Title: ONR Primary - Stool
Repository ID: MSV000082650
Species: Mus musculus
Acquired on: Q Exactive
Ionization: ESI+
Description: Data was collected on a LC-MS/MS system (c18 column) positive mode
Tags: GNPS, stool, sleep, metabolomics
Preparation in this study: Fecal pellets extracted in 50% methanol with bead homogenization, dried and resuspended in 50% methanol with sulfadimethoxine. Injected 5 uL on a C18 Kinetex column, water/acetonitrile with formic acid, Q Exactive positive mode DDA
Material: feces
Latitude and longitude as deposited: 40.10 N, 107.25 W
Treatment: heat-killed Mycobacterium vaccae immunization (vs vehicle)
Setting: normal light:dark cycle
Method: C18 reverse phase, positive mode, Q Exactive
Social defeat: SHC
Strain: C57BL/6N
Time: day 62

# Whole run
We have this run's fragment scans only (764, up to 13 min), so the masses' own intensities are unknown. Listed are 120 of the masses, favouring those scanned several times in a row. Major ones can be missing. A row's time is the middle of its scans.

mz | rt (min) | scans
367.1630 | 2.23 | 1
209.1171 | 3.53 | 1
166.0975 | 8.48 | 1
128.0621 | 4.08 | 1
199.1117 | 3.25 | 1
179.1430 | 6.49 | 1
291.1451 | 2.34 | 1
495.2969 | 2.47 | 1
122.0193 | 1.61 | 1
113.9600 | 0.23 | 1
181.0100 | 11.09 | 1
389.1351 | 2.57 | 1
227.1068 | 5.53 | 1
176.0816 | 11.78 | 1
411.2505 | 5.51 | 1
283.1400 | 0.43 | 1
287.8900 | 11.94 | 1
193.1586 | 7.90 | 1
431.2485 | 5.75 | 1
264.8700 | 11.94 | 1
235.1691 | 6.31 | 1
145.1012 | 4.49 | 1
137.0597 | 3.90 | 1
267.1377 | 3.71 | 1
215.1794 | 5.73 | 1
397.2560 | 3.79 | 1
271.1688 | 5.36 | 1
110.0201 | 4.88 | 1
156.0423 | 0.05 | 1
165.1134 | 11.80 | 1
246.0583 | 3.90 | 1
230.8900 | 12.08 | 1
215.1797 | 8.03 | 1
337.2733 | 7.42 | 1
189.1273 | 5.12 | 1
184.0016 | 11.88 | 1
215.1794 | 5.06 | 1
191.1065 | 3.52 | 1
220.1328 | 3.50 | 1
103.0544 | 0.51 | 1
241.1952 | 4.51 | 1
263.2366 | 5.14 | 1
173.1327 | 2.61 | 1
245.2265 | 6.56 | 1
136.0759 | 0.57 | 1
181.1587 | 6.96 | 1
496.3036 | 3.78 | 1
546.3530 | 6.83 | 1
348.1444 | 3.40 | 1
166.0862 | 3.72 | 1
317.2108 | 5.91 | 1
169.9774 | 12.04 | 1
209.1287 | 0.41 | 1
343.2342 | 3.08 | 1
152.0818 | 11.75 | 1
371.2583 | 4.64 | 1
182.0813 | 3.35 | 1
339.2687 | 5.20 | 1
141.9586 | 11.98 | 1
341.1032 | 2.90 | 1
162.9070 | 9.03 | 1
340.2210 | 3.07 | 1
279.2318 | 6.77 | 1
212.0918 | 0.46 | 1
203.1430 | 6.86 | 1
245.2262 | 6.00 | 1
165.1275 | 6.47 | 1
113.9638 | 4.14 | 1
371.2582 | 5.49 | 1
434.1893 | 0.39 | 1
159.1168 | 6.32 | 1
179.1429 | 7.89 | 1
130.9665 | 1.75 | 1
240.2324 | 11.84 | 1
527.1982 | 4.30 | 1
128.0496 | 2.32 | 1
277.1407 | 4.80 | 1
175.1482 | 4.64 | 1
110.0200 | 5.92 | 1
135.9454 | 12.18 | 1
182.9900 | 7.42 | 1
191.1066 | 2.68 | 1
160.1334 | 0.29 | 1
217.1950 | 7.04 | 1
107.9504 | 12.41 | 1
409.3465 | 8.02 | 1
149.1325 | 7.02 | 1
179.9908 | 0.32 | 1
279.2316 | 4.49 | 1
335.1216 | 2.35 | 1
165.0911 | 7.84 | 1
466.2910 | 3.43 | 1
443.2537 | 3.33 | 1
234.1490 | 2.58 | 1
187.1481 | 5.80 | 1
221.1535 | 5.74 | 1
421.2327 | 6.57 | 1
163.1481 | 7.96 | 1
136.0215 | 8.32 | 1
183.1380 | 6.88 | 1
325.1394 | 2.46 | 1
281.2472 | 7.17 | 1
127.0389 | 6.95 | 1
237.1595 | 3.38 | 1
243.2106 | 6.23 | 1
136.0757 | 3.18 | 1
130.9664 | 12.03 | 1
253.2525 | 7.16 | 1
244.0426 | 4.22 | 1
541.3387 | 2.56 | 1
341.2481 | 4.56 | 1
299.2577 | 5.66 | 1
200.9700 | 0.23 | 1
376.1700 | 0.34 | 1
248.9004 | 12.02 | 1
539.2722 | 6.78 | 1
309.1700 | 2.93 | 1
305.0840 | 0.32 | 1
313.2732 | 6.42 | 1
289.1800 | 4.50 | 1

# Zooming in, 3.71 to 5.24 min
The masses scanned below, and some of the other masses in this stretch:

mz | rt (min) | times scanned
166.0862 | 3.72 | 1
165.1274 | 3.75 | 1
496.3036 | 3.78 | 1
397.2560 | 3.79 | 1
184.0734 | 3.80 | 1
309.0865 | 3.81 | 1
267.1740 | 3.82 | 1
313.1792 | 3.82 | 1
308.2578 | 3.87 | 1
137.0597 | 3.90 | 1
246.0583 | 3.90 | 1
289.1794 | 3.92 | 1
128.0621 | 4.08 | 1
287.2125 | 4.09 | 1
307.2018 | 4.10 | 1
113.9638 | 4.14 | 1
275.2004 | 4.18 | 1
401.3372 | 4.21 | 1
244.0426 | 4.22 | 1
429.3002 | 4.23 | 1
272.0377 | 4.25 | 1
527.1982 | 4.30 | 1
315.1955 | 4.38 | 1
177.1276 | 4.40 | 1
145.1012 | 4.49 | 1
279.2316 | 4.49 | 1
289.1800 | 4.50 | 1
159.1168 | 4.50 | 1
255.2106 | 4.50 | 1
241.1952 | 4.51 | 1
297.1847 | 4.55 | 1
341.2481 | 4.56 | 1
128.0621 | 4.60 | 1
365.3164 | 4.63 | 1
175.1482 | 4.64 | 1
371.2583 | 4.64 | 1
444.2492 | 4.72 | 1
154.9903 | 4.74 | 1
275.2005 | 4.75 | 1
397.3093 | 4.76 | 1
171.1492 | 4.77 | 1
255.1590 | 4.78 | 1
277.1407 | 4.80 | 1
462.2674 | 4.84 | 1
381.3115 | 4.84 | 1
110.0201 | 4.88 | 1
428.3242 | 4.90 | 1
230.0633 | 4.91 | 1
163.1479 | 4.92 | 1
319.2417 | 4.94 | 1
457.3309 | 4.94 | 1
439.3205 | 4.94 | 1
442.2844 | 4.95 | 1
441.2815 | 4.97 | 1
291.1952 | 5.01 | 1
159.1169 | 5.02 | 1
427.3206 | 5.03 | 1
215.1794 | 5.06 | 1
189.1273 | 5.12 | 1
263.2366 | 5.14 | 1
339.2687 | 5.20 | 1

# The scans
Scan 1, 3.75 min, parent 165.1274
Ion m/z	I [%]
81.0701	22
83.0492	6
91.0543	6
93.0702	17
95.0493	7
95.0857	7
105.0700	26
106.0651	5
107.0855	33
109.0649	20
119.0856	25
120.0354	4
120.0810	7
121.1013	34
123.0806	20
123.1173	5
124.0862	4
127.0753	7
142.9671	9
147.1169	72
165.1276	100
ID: The ion is C11H17O+. Estimated probability 1.00. Class: Organooxygen compounds.
Peak formulas, by exact mass: 81.0701: C6H9+; 83.0492: C5H7O+; 91.0543: C7H7+; 93.0702: C7H9+; 95.0493: C6H7O+; 95.0857: C7H11+; 105.0700: C8H9+; 107.0855: C8H11+; 109.0649: C7H9O+; 119.0856: C9H11+; 121.1013: C9H13+; 123.0806: C8H11O+; 123.1173: C9H15+; 147.1169: C11H15+; 165.1276: C11H17O+ (precursor)

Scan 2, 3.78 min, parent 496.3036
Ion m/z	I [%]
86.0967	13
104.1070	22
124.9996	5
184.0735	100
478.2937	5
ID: [M+H]+ of PC 15:0, C23H46NO8P. Estimated probability 0.95.
Peak formulas, by exact mass: 86.0967: C5H12N+; 104.1070: C5H14NO+; 124.9996: C2H6O4P+; 184.0735: C5H15NO4P+; 478.2937: C23H45NO7P+

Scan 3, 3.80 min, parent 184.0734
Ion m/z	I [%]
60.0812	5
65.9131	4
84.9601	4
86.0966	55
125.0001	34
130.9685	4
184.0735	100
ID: The ion is C5H15NO4P+. May be an in-source fragment. Estimated probability 1.00.
Peak formulas, by exact mass: 60.0812: C3H10N+; 86.0966: C5H12N+; 125.0001: C2H6O4P+; 184.0735: C5H15NO4P+ (precursor)

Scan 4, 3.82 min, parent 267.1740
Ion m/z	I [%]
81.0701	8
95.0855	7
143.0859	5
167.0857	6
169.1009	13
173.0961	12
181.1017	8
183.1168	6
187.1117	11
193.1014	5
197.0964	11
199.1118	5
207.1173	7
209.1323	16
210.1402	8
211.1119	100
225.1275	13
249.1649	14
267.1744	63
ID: The ion is C19H23O+. Estimated probability 0.99.
Peak formulas, by exact mass: 81.0701: C6H9+; 95.0855: C7H11+; 143.0859: C11H11+; 167.0857: C13H11+; 169.1009: C13H13+; 173.0961: C12H13O+; 181.1017: C14H13+; 183.1168: C14H15+; 187.1117: C13H15O+; 193.1014: C15H13+; 197.0964: C14H13O+; 199.1118: C14H15O+; 207.1173: C16H15+; 209.1323: C16H17+; 211.1119: C15H15O+; 225.1275: C16H17O+; 249.1649: C19H21+; 267.1744: C19H23O+ (precursor)

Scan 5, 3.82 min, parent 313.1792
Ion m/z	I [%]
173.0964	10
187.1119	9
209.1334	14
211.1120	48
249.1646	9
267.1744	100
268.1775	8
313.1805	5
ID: The ion is C20H25O3+. Estimated probability 1.00.
Peak formulas, by exact mass: 173.0964: C12H13O+; 187.1119: C13H15O+; 209.1334: C16H17+; 211.1120: C15H15O+; 249.1646: C19H21+; 267.1744: C19H23O+; 313.1805: C20H25O3+ (precursor)

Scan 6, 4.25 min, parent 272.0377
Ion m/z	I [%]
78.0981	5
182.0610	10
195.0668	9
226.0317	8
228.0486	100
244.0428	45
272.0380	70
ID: Best ion formula, uncertain: C14H10NO3S+. Estimated probability 0.55.
Peak formulas, by exact mass: 182.0610: C12H8NO+; 226.0317: C13H8NOS+; 228.0486: C13H10NOS+; 244.0428: C13H10NO2S+; 272.0380: C14H10NO3S+ (precursor)
Structure candidates for C14H9NO3S [M+H]+, most likely first: 0.16 6-oxo-5H-benzo[b][1,4]benzothiazepine-3-carboxylic acid, O=C(O)c1ccc2c(c1)NC(=O)c1ccccc1S2; 0.84 none of these

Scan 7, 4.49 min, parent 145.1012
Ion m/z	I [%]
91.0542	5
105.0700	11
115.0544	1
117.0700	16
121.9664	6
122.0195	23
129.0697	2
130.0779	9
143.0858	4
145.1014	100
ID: The ion is C11H13+. Estimated probability 1.00.
Peak formulas, by exact mass: 91.0542: C7H7+; 105.0700: C8H9+; 115.0544: C9H7+; 117.0700: C9H9+; 129.0697: C10H9+; 130.0779: C10H10+•; 145.1014: C11H13+ (precursor)
Structure candidates for C11H14O [M+H-H2O]+, most likely first: 0.04 4-methyl-1,2,3,4-tetrahydronaphthalen-1-ol, CC1CCC(O)c2ccccc21; 0.04 1-methyl-3,4-dihydro-2H-naphthalen-1-ol, CC1(O)CCCc2ccccc21; 0.03 2,2-dimethyl-1,3-dihydroinden-1-ol, CC1(C)Cc2ccccc2C1O; 0.89 none of these

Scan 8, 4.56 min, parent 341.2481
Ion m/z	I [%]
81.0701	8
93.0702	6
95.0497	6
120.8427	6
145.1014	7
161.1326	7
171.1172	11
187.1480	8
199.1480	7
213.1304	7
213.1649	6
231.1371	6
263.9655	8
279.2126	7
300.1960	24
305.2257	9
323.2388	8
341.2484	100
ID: Best ion formula, uncertain: C23H33O2+. Estimated probability 0.76.
Peak formulas, by exact mass: 81.0701: C6H9+; 93.0702: C7H9+; 95.0497: C6H7O+; 145.1014: C11H13+; 161.1326: C12H17+; 171.1172: C13H15+; 187.1480: C14H19+; 199.1480: C15H19+; 213.1649: C16H21+; 231.1371: C15H19O2+; 305.2257: C23H29+; 323.2388: C23H31O+; 341.2484: C23H33O2+ (precursor)

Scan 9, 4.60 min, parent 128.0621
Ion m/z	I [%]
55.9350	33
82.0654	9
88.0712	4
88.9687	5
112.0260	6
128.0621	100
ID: Likely inorganic or metal-containing ion. A better scan would help confirm this. Estimated probability 0.78.

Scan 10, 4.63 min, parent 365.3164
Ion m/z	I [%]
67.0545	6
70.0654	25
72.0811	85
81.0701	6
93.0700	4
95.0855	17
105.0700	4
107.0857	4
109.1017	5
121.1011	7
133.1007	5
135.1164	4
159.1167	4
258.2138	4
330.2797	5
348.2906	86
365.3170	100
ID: A weak lead: FA 18:3;O amide of putrescine, C22H40N2O2, [M+H]+. Estimated probability 0.83.
Peak formulas, by exact mass: 67.0545: C5H7+; 70.0654: C4H8N+; 72.0811: C4H10N+; 81.0701: C6H9+; 93.0700: C7H9+; 95.0855: C7H11+; 105.0700: C8H9+; 107.0857: C8H11+; 109.1017: C8H13+; 121.1011: C9H13+; 133.1007: C10H13+; 135.1164: C10H15+; 159.1167: C12H15+; 330.2797: C22H36NO+; 348.2906: C22H38NO2+; 365.3170: C22H41N2O2+ (precursor)

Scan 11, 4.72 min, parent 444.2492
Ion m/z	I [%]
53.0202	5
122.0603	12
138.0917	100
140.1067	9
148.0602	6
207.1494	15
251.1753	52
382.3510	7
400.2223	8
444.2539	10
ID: Formula candidates: C24H34N3O5+, score 0.70. The first would be C24H33N3O5 as [M+H]+. Under C24H34N3O5+: assigned product ions: 400.2223 C22H30N3O4+, 251.1753 C14H23N2O2+, 207.1494 C12H19N2O+, 148.0602 C5H10NO4+, 140.1067 C8H14NO+, 138.0917 C8H12NO+, 122.0603 C7H8NO+.

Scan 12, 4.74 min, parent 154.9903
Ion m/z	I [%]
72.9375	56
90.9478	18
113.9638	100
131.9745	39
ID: Likely inorganic or metal-containing ion. Estimated probability 0.80.

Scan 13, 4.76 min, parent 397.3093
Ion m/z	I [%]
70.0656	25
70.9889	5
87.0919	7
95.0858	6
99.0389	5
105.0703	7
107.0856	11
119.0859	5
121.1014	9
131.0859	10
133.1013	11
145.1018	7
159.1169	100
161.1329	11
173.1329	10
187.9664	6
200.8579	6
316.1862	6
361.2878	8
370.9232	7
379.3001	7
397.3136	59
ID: Low-mass fragments fit 173.1329 C13H17+, 161.1329 C12H17+, 159.1169 C12H15+, 145.1018 C11H13+, 133.1013 C10H13+, 131.0859 C10H11+, 121.1014 C9H13+, 119.0859 C9H11+, 107.0856 C8H11+, 105.0703 C8H9+, 95.0858 C7H11+, 87.0919 C4H11N2+, 70.0656 C4H8N+.

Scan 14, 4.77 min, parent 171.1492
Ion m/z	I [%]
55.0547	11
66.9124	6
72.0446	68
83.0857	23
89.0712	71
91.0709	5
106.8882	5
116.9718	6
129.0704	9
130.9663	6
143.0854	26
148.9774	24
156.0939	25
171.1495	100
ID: [M+H]+ of C9H18N2O; best candidate, uncertain: 3-Cyclohexyl-1,1-dimethylurea, CN(C)C(=O)NC1CCCCC1. Estimated probability 0.54.
Peak formulas, by exact mass: 55.0547: C4H7+; 72.0446: C3H6NO+; 83.0857: C6H11+; 89.0712: C3H9N2O+; 171.1495: C9H19N2O+ (precursor)
Structure candidates for C9H18N2O [M+H]+, most likely first: 0.54 3-Cyclohexyl-1,1-dimethylurea, CN(C)C(=O)NC1CCCCC1; 0.46 none of these

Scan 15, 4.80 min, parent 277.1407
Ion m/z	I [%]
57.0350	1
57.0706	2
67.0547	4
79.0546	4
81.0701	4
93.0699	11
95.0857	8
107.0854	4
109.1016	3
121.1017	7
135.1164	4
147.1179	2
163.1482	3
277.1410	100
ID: C14H22NaO4+; most likely C14H22O4 as [M+Na]+. No structure assigned. Estimated probability 0.86.
Peak formulas, by exact mass: 57.0706: C4H9+; 67.0547: C5H7+; 79.0546: C6H7+; 81.0701: C6H9+; 93.0699: C7H9+; 95.0857: C7H11+; 107.0854: C8H11+; 109.1016: C8H13+; 121.1017: C9H13+; 135.1164: C10H15+; 147.1179: C11H15+; 163.1482: C12H19+; 277.1410: C14H22NaO4+ (precursor)

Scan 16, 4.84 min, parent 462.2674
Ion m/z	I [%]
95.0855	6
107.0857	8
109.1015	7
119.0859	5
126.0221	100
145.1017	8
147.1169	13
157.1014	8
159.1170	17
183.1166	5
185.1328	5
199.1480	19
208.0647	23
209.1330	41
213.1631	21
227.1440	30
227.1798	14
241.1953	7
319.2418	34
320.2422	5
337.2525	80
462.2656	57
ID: Best ion formula, uncertain: C26H40NO4S+. Estimated probability 0.64.
Peak formulas, by exact mass: 95.0855: C7H11+; 107.0857: C8H11+; 109.1015: C8H13+; 119.0859: C9H11+; 126.0221: C2H8NO3S+; 145.1017: C11H13+; 147.1169: C11H15+; 157.1014: C12H13+; 159.1170: C12H15+; 183.1166: C14H15+; 185.1328: C14H17+; 199.1480: C15H19+; 208.0647: C7H14NO4S+; 209.1330: C16H17+; 213.1631: C16H21+; 227.1440: C16H19O+; 227.1798: C17H23+; 241.1953: C18H25+; 319.2418: C24H31+; 337.2525: C24H33O+; 462.2656: C26H40NO4S+ (precursor)

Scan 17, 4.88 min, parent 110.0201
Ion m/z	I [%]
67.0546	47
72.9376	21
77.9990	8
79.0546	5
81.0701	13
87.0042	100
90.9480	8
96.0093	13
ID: Likely inorganic or metal-containing ion. A better scan would help confirm this. Estimated probability 0.90.

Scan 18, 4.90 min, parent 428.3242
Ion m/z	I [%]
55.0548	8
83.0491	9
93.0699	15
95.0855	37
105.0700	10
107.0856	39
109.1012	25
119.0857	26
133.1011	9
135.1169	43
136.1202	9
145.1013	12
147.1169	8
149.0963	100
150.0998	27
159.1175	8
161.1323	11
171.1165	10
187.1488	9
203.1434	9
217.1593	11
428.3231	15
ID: Best ion formula, uncertain: C28H43O3+. The selected precursor is its M+1 isotope peak. Estimated probability 0.88.

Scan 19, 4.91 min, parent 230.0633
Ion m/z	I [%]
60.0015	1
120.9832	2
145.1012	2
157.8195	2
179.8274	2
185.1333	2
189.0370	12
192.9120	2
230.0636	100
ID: Best ion formula, uncertain: C13H12NOS+. A better scan would help confirm this.

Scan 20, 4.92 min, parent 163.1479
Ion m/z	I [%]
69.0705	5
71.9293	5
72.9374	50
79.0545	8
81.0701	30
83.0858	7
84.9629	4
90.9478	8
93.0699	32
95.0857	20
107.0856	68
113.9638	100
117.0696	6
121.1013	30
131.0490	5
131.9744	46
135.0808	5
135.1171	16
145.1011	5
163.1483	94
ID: The ion is C12H19+. A better scan would help confirm this. Estimated probability 0.97.
Peak formulas, by exact mass: 69.0705: C5H9+; 79.0545: C6H7+; 81.0701: C6H9+; 83.0858: C6H11+; 93.0699: C7H9+; 95.0857: C7H11+; 107.0856: C8H11+; 121.1013: C9H13+; 135.1171: C10H15+; 163.1483: C12H19+ (precursor)

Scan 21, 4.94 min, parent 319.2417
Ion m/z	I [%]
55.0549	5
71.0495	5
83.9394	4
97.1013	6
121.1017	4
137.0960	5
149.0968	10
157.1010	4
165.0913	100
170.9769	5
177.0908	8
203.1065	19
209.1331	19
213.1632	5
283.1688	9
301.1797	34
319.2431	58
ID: The ion is C24H31+. A better scan would help confirm this. Much of the strong signal is not assigned to this ion.

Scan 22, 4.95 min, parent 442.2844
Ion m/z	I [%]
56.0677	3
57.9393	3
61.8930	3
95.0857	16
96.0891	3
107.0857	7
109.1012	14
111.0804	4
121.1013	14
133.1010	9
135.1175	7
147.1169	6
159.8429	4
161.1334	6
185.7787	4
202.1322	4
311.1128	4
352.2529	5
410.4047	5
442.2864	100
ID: C29H36N3O+; most likely C29H35N3O as [M+H]+. No structure assigned. Estimated probability 0.73.
Peak formulas, by exact mass: 95.0857: C7H11+; 107.0857: C8H11+; 109.1012: C8H13+; 111.0804: C7H11O+; 121.1013: C9H13+; 133.1010: C10H13+; 135.1175: C10H15+; 147.1169: C11H15+; 161.1334: C12H17+; 352.2529: C23H32N2O+•; 442.2864: C29H36N3O+ (precursor)
Structure candidates for C29H35N3O [M+H]+, most likely first: 0.39 CC(C=CC1=C(C)C(n2ccnc2)CCC1(C)C)=CC=CC(C)=CC(=O)Nc1ccccc1; 0.03 C=CC1(O)CCC2C3CCC4Cc5nc6nc7ccccc7n6cc5CC4(C)C3CCC21C; 0.58 none of these

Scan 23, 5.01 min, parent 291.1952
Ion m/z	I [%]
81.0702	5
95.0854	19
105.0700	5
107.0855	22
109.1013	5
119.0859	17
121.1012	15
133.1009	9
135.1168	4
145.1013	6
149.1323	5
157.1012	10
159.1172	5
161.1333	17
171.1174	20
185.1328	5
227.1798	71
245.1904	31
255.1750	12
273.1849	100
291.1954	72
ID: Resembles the [M+H]+ spectrum of parthenolide (C=C1C(=O)OC2C1CCC(C)=CCCC1(C)OC21, m/z 249.1485); the precursor differs by +C3H6. (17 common, 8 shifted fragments) Likely C18H26O3, observed as [M+H]+. The scaffold is a hypothesis.
Peak formulas, by exact mass: 81.0702: C6H9+; 95.0854: C7H11+; 105.0700: C8H9+; 107.0855: C8H11+; 109.1013: C8H13+; 119.0859: C9H11+; 121.1012: C9H13+; 133.1009: C10H13+; 135.1168: C10H15+; 145.1013: C11H13+; 149.1323: C11H17+; 157.1012: C12H13+; 159.1172: C12H15+; 161.1333: C12H17+; 171.1174: C13H15+; 185.1328: C14H17+; 227.1798: C17H23+; 245.1904: C17H25O+; 255.1750: C18H23O+; 273.1849: C18H25O2+; 291.1954: C18H27O3+ (precursor)

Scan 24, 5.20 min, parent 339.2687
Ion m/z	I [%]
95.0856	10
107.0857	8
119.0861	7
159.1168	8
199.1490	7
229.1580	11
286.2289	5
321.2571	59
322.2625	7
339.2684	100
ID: Best ion formula, uncertain: C24H35O+. Estimated probability 0.59.
Peak formulas, by exact mass: 95.0856: C7H11+; 107.0857: C8H11+; 119.0861: C9H11+; 159.1168: C12H15+; 199.1490: C15H19+; 229.1580: C16H21O+; 321.2571: C24H33+; 339.2684: C24H35O+ (precursor)

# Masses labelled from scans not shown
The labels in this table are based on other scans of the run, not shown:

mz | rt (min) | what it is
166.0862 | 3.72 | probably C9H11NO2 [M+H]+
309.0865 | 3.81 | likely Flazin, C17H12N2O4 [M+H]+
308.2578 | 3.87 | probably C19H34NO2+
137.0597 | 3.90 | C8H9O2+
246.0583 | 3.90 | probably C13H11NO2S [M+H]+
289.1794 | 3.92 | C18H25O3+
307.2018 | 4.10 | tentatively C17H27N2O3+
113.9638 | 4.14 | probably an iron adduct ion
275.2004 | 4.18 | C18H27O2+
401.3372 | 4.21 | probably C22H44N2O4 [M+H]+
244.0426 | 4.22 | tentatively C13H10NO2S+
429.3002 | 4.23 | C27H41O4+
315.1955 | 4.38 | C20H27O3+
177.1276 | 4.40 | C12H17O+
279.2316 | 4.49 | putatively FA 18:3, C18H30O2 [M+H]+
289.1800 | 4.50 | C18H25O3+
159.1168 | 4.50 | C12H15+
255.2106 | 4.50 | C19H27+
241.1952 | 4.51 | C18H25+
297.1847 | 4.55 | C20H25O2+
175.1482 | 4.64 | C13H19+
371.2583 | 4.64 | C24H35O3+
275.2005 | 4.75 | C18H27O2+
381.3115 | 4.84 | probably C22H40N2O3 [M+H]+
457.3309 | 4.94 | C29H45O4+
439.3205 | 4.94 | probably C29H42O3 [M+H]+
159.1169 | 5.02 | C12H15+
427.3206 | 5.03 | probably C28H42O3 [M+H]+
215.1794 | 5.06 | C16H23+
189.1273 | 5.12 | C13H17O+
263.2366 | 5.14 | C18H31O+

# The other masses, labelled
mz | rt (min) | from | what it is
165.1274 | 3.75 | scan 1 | C11H17O+
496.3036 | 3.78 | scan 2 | PC 15:0, C23H46NO8P [M+H]+
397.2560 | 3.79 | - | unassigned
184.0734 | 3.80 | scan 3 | C5H15NO4P+
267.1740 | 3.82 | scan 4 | C19H23O+
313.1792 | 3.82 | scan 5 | C20H25O3+
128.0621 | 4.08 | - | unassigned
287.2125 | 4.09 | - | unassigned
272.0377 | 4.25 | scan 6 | tentatively C14H10NO3S+
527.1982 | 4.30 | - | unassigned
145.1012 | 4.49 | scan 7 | C11H13+
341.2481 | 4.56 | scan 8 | tentatively C23H33O2+
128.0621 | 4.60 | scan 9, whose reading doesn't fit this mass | unassigned
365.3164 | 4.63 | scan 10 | tentatively FA 18:3;O amide of putrescine, C22H40N2O2 [M+H]+
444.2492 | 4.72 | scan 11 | unassigned
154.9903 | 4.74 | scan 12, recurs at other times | probably an inorganic or metal-containing ion (perhaps background, or a peak's tail)
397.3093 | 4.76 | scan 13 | unassigned
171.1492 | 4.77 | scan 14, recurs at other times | tentatively 3-Cyclohexyl-1,1-dimethylurea, C9H18N2O [M+H]+ (perhaps background, or a peak's tail)
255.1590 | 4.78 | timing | probably [M+H]+ of the molecule that gives 277.1407 (C14H22O4)
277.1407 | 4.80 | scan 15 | probably C14H22O4 [M+Na]+
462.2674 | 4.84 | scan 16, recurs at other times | tentatively C26H40NO4S+ (perhaps background, or a peak's tail)
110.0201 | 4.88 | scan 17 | probably an inorganic or metal-containing ion
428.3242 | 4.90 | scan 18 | perhaps an isotope peak of C28H43O3+
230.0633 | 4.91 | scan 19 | tentatively C13H12NOS+
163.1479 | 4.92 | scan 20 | probably C12H19+
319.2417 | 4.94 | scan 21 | probably C24H31+ (the spectrum may be mixed)
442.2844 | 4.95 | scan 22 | probably C29H35N3O [M+H]+
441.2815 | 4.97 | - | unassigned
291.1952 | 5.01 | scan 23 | probably C18H26O3 [M+H]+
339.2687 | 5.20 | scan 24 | tentatively C24H35O+

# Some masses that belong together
- At 4.80 min, 2 masses probably come from one molecule, C14H22O4: 277.1407 [M+Na]+ and 255.1590 [M+H]+.